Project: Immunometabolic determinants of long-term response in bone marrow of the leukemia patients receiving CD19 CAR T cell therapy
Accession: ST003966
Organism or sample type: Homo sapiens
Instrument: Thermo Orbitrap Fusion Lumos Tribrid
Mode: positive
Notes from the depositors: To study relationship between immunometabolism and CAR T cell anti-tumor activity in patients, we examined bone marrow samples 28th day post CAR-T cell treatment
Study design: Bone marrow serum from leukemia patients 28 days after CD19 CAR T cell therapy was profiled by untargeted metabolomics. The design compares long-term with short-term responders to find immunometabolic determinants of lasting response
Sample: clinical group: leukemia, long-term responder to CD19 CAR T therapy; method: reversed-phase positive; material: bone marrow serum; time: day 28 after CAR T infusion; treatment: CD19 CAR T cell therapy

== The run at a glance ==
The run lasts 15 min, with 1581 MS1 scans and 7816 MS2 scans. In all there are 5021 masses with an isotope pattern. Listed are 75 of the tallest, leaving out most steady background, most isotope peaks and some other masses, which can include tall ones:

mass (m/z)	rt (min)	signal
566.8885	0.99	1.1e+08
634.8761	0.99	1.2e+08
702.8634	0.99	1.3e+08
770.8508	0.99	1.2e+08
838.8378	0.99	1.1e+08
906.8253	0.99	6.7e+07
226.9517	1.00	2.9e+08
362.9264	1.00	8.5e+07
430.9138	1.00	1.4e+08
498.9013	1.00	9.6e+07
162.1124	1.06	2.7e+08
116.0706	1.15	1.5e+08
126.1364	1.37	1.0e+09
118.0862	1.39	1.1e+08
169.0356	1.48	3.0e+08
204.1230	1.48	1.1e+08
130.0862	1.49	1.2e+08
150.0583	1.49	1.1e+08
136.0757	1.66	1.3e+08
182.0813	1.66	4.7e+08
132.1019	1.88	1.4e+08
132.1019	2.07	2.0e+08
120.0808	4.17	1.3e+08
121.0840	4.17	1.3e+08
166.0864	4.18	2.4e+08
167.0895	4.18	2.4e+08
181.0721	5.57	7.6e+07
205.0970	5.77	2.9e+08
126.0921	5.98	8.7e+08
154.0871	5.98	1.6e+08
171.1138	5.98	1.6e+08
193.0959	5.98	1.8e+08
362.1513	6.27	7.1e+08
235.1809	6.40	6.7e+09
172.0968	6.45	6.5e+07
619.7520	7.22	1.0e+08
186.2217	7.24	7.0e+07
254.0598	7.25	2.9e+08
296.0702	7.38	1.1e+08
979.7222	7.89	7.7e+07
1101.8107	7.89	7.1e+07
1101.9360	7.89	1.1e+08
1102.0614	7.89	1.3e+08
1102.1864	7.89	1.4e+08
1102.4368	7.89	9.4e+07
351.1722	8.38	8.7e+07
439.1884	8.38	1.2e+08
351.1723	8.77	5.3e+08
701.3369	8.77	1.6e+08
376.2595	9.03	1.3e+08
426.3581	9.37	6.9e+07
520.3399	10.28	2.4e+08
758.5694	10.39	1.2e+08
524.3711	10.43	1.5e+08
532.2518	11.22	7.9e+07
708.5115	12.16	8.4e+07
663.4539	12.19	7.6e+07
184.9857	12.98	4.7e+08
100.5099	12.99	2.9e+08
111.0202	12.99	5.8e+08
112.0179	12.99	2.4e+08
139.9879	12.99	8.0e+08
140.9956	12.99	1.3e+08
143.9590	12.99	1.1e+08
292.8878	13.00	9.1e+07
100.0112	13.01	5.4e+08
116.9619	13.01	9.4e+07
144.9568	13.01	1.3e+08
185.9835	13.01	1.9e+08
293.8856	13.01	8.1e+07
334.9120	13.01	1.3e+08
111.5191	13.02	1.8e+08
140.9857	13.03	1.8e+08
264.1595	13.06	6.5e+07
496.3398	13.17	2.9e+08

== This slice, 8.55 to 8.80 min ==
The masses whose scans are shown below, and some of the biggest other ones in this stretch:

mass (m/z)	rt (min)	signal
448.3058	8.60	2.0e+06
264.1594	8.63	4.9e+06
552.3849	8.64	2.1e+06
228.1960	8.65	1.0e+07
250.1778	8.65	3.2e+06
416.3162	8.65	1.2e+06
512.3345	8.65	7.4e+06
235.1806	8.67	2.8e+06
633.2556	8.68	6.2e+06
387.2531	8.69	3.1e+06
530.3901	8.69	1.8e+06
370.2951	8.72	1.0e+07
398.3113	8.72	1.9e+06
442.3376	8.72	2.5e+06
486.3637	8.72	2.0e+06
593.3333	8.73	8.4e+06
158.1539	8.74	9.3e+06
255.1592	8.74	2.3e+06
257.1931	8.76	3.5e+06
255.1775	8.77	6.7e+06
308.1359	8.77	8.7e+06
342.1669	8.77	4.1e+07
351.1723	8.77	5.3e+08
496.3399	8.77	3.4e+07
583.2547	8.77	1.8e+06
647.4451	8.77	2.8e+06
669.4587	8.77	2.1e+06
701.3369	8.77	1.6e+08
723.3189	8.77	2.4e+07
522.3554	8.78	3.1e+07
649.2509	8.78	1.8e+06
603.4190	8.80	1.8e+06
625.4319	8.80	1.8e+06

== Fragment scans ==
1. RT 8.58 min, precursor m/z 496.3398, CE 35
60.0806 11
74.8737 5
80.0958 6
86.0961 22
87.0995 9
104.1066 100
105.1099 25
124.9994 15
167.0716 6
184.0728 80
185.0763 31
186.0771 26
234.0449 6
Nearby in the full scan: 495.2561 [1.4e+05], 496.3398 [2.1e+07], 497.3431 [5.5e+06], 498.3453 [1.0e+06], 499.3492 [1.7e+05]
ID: LPC 16:0, C24H50NO7P, [M+H]+; lysophosphatidylcholine by its class-specific fragments.
Peaks:
184.0728 = C5H15NO4P+
124.9994 = C2H6O4P+
104.1066 = C5H14NO+
86.0961 = C5H12N+
60.0806 = C3H10N+

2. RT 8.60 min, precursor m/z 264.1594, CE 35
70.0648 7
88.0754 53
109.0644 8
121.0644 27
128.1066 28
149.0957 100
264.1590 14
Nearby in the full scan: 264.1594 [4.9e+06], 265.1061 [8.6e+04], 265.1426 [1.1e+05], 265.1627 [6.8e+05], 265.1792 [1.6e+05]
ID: Composition C15H22NO3+; not identified further.
Peaks:
264.1590 = precursor
149.0957 = C10H13O+
128.1066 = C7H14NO+
121.0644 = C8H9O+
109.0644 = C7H9O+
88.0754 = C4H10NO+
70.0648 = C4H8N+

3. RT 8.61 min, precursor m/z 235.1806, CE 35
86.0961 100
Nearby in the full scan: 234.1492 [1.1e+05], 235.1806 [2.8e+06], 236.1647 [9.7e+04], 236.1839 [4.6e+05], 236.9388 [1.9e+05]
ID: Ion C14H23N2O+, likely [M+H]+ of C14H22N2O; structure open.
Peaks:
86.0961 = C5H12N+

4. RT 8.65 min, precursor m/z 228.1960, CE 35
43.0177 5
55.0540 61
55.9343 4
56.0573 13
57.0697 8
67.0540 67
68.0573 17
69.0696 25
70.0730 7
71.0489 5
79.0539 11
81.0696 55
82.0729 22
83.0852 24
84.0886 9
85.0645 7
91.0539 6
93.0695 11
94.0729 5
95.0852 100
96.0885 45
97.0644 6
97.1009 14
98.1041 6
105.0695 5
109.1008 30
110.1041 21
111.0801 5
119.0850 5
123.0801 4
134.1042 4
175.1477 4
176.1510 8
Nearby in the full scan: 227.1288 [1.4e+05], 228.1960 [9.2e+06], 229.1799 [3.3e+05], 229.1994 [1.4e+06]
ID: Composition C13H26NO2+; not identified further.
Peaks:
175.1477 = C13H19+
123.0801 = C8H11O+
119.0850 = C9H11+
111.0801 = C7H11O+
109.1008 = C8H13+
105.0695 = C8H9+
97.1009 = C7H13+
97.0644 = C6H9O+
95.0852 = C7H11+
93.0695 = C7H9+
91.0539 = C7H7+
85.0645 = C5H9O+
83.0852 = C6H11+
81.0696 = C6H9+
79.0539 = C6H7+
71.0489 = C4H7O+
69.0696 = C5H9+
67.0540 = C5H7+
57.0697 = C4H9+
55.0540 = C4H7+
43.0177 = C2H3O+

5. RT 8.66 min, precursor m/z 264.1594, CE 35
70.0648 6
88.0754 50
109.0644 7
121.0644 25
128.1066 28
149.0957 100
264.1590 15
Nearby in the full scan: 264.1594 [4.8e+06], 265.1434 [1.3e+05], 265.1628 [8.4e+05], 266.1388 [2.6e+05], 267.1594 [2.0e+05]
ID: Composition C15H22NO3+; not identified further.
Peaks:
264.1590 = precursor
149.0957 = C10H13O+
128.1066 = C7H14NO+
121.0644 = C8H9O+
109.0644 = C7H9O+
88.0754 = C4H10NO+
70.0648 = C4H8N+

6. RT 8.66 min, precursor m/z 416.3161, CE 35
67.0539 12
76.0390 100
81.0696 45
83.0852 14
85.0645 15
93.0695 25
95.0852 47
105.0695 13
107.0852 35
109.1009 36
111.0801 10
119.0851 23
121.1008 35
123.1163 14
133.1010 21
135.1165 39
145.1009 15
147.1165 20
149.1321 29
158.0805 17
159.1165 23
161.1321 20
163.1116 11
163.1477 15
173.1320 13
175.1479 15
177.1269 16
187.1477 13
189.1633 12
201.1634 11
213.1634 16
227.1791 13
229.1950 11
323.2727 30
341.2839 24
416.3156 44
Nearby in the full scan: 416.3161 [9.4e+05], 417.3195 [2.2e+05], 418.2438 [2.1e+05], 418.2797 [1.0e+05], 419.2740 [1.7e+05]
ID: Composition C26H42NO3+; not identified further.
Peaks:
416.3156 = precursor
323.2727 = C24H35+
229.1950 = C17H25+
227.1791 = C17H23+
213.1634 = C16H21+
201.1634 = C15H21+
189.1633 = C14H21+
187.1477 = C14H19+
177.1269 = C12H17O+
175.1479 = C13H19+
173.1320 = C13H17+
163.1477 = C12H19+
163.1116 = C11H15O+
161.1321 = C12H17+
159.1165 = C12H15+
158.0805 = C7H12NO3+
149.1321 = C11H17+
147.1165 = C11H15+
145.1009 = C11H13+
135.1165 = C10H15+
133.1010 = C10H13+
123.1163 = C9H15+
121.1008 = C9H13+
119.0851 = C9H11+
111.0801 = C7H11O+
109.1009 = C8H13+
107.0852 = C8H11+
105.0695 = C8H9+
95.0852 = C7H11+
93.0695 = C7H9+
85.0645 = C5H9O+
83.0852 = C6H11+
81.0696 = C6H9+
76.0390 = C2H6NO2+
67.0539 = C5H7+

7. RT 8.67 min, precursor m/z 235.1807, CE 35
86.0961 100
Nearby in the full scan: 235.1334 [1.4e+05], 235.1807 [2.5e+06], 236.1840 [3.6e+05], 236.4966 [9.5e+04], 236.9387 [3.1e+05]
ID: Ion C14H23N2O+, likely [M+H]+ of C14H22N2O; structure open.
Peaks:
86.0961 = C5H12N+

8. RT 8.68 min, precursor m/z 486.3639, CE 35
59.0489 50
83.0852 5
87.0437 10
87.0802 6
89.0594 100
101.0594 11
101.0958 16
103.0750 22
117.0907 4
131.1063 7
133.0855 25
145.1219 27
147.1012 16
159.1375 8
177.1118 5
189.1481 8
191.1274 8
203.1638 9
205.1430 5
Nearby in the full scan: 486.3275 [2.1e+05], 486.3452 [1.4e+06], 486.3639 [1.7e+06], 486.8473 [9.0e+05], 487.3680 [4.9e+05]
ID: Ion C23H52NO9+, likely [M+NH4]+ of C23H48O9; structure open.
Peaks:
205.1430 = C10H21O4+
203.1638 = C11H23O3+
191.1274 = C9H19O4+
189.1481 = C10H21O3+
177.1118 = C8H17O4+
159.1375 = C9H19O2+
147.1012 = C7H15O3+
145.1219 = C8H17O2+
133.0855 = C6H13O3+
131.1063 = C7H15O2+
117.0907 = C6H13O2+
103.0750 = C5H11O2+
101.0958 = C6H13O+
101.0594 = C5H9O2+
89.0594 = C4H9O2+
87.0802 = C5H11O+
87.0437 = C4H7O2+
83.0852 = C6H11+
59.0489 = C3H7O+

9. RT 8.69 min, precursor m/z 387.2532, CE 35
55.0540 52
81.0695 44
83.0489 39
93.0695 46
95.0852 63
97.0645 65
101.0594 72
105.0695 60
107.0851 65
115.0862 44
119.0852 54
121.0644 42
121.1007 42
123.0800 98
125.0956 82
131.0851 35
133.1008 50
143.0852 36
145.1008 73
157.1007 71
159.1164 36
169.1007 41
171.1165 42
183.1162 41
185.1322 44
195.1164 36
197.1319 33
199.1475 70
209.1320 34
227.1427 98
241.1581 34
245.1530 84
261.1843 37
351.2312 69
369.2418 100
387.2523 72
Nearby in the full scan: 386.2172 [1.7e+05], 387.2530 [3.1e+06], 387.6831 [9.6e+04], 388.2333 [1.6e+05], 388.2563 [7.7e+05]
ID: Composition C24H35O4+; not identified further.
Peaks:
387.2523 = precursor
369.2418 = C24H33O3+
351.2312 = C24H31O2+
261.1843 = C17H25O2+
245.1530 = C16H21O2+
241.1581 = C17H21O+
227.1427 = C16H19O+
209.1320 = C16H17+
199.1475 = C15H19+
197.1319 = C15H17+
195.1164 = C15H15+
185.1322 = C14H17+
183.1162 = C14H15+
171.1165 = C13H15+
169.1007 = C13H13+
159.1164 = C12H15+
157.1007 = C12H13+
145.1008 = C11H13+
143.0852 = C11H11+
133.1008 = C10H13+
131.0851 = C10H11+
125.0956 = C8H13O+
123.0800 = C8H11O+
121.1007 = C9H13+
121.0644 = C8H9O+
119.0852 = C9H11+
107.0851 = C8H11+
105.0695 = C8H9+
101.0594 = C5H9O2+
97.0645 = C6H9O+
95.0852 = C7H11+
93.0695 = C7H9+
83.0489 = C5H7O+
81.0695 = C6H9+
55.0540 = C4H7+

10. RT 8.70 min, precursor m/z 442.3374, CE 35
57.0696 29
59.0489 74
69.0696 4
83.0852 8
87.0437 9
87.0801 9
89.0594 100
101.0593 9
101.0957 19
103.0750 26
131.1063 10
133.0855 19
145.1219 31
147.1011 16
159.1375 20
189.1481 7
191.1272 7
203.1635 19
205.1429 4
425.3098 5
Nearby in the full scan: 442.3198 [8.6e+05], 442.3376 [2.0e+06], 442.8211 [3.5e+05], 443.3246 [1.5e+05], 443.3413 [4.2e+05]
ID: Ion C21H48NO8+, likely [M+NH4]+ of C21H44O8; structure open.
Peaks:
425.3098 = C21H45O8+
205.1429 = C10H21O4+
203.1635 = C11H23O3+
191.1272 = C9H19O4+
189.1481 = C10H21O3+
159.1375 = C9H19O2+
147.1011 = C7H15O3+
145.1219 = C8H17O2+
133.0855 = C6H13O3+
131.1063 = C7H15O2+
103.0750 = C5H11O2+
101.0957 = C6H13O+
101.0593 = C5H9O2+
89.0594 = C4H9O2+
87.0801 = C5H11O+
87.0437 = C4H7O2+
83.0852 = C6H11+
69.0696 = C5H9+
59.0489 = C3H7O+
57.0696 = C4H9+
Possible structures for C21H44O8 [M+NH4]+ (probability):
CCCCOCCOCCOCCOCCOCCOCCOCCOCCC (in silico): 7%
CCCCOCCOCCOCCOCCOCCOCCOCCOC(C)C: 5%
not listed: 88%

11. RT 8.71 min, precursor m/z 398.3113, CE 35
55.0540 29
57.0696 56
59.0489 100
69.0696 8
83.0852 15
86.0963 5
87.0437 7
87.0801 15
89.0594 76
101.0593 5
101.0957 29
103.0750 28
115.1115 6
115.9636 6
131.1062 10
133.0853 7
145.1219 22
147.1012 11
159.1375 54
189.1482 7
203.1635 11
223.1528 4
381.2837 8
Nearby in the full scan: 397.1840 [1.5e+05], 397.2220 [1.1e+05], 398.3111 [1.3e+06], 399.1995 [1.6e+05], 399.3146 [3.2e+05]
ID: Ion C19H44NO7+, likely [M+NH4]+ of C19H40O7; structure open.
Peaks:
381.2837 = C19H41O7+
223.1528 = C10H23O5+
203.1635 = C11H23O3+
189.1482 = C10H21O3+
159.1375 = C9H19O2+
147.1012 = C7H15O3+
145.1219 = C8H17O2+
133.0853 = C6H13O3+
131.1062 = C7H15O2+
115.1115 = C7H15O+
103.0750 = C5H11O2+
101.0957 = C6H13O+
101.0593 = C5H9O2+
89.0594 = C4H9O2+
87.0801 = C5H11O+
87.0437 = C4H7O2+
83.0852 = C6H11+
69.0696 = C5H9+
59.0489 = C3H7O+
57.0696 = C4H9+
55.0540 = C4H7+
Possible structures for C19H40O7 [M+NH4]+ (probability):
CCCCOCCOCCOCCOCCOCCOCCOCCC: 11%
not listed: 89%

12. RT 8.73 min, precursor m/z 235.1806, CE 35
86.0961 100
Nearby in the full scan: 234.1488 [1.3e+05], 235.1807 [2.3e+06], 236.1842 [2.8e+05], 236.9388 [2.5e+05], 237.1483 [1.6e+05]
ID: Ion C14H23N2O+, likely [M+H]+ of C14H22N2O; structure open.
Peaks:
86.0961 = C5H12N+

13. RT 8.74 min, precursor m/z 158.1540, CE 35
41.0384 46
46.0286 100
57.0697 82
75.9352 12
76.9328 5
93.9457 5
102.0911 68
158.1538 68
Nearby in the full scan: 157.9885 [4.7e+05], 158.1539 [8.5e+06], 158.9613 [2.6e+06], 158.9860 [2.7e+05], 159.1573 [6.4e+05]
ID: Ion C9H20NO+, likely [M+H]+ of C9H19NO; structure open.
Peaks:
158.1538 = precursor
102.0911 = C5H12NO+
57.0697 = C4H9+
46.0286 = CH4NO+
41.0384 = C3H5+

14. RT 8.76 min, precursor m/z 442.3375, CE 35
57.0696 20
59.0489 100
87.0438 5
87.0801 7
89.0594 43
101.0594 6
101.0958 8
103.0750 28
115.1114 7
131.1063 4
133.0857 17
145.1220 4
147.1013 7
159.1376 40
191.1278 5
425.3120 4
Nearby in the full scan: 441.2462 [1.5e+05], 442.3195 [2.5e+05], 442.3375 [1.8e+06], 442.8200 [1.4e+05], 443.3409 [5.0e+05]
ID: Ion C21H48NO8+, likely [M+NH4]+ of C21H44O8; structure open. Likely class: Organooxygen compounds.
Peaks:
191.1278 = C9H19O4+
159.1376 = C9H19O2+
147.1013 = C7H15O3+
145.1220 = C8H17O2+
133.0857 = C6H13O3+
131.1063 = C7H15O2+
115.1114 = C7H15O+
103.0750 = C5H11O2+
101.0958 = C6H13O+
101.0594 = C5H9O2+
89.0594 = C4H9O2+
87.0801 = C5H11O+
87.0438 = C4H7O2+
59.0489 = C3H7O+
57.0696 = C4H9+
Possible structures for C21H44O8 [M+NH4]+ (probability):
CCCCOCCOCCOCCOCCOCCOCCOCCOCCC (in silico): 7%
CCCCOCCOCCOCCOCCOCCOCCOCCOC(C)C: 5%
not listed: 88%

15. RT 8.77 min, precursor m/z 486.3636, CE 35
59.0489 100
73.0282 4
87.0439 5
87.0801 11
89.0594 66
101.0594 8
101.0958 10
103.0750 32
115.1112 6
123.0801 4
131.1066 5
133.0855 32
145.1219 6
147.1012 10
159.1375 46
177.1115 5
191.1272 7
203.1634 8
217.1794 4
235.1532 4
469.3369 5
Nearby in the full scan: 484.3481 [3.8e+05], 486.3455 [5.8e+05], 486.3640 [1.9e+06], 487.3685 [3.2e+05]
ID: Ion C23H52NO9+, likely [M+NH4]+ of C23H48O9; structure open.
Peaks:
469.3369 = C23H49O9+
235.1532 = C11H23O5+
217.1794 = C12H25O3+
203.1634 = C11H23O3+
191.1272 = C9H19O4+
177.1115 = C8H17O4+
159.1375 = C9H19O2+
147.1012 = C7H15O3+
145.1219 = C8H17O2+
133.0855 = C6H13O3+
131.1066 = C7H15O2+
123.0801 = C8H11O+
115.1112 = C7H15O+
103.0750 = C5H11O2+
101.0958 = C6H13O+
101.0594 = C5H9O2+
89.0594 = C4H9O2+
87.0801 = C5H11O+
87.0439 = C4H7O2+
73.0282 = C3H5O2+
59.0489 = C3H7O+

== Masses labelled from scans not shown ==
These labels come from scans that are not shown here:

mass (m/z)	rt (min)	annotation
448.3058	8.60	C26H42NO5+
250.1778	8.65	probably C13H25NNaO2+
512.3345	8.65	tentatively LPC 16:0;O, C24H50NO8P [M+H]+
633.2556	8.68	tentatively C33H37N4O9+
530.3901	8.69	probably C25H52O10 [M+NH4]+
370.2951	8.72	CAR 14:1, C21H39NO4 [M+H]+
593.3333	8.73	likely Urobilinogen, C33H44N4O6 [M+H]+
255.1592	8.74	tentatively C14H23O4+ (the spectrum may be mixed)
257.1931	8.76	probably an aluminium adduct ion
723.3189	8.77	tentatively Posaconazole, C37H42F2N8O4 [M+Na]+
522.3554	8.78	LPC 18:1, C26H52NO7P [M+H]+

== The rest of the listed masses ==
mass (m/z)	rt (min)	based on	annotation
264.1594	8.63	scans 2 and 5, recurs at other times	C15H22NO3+ (perhaps background, or a peak's tail)
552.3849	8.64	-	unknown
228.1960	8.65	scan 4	C13H26NO2+
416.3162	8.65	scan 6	C26H42NO3+
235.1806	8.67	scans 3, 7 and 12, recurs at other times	probably C14H22N2O [M+H]+ (perhaps background, or a peak's tail)
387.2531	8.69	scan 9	C24H35O4+
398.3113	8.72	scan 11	probably C19H40O7 [M+NH4]+
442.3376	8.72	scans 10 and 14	probably C21H44O8 [M+NH4]+
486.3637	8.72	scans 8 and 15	probably C23H48O9 [M+NH4]+
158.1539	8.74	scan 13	probably C9H19NO [M+H]+
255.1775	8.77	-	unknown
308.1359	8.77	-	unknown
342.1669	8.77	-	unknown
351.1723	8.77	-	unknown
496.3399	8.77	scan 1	LPC 16:0, C24H50NO7P [M+H]+
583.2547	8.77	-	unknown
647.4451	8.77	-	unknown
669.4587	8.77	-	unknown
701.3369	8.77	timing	probably [M+H]+ of the molecule that gives 723.3189 (tentatively Posaconazole)
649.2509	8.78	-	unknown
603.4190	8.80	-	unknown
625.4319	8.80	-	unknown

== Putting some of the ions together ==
- At 8.77 min, 2 masses probably come from one molecule, tentatively Posaconazole (C37H42F2N8O4): 723.3189 [M+Na]+ and 701.3369 [M+H]+.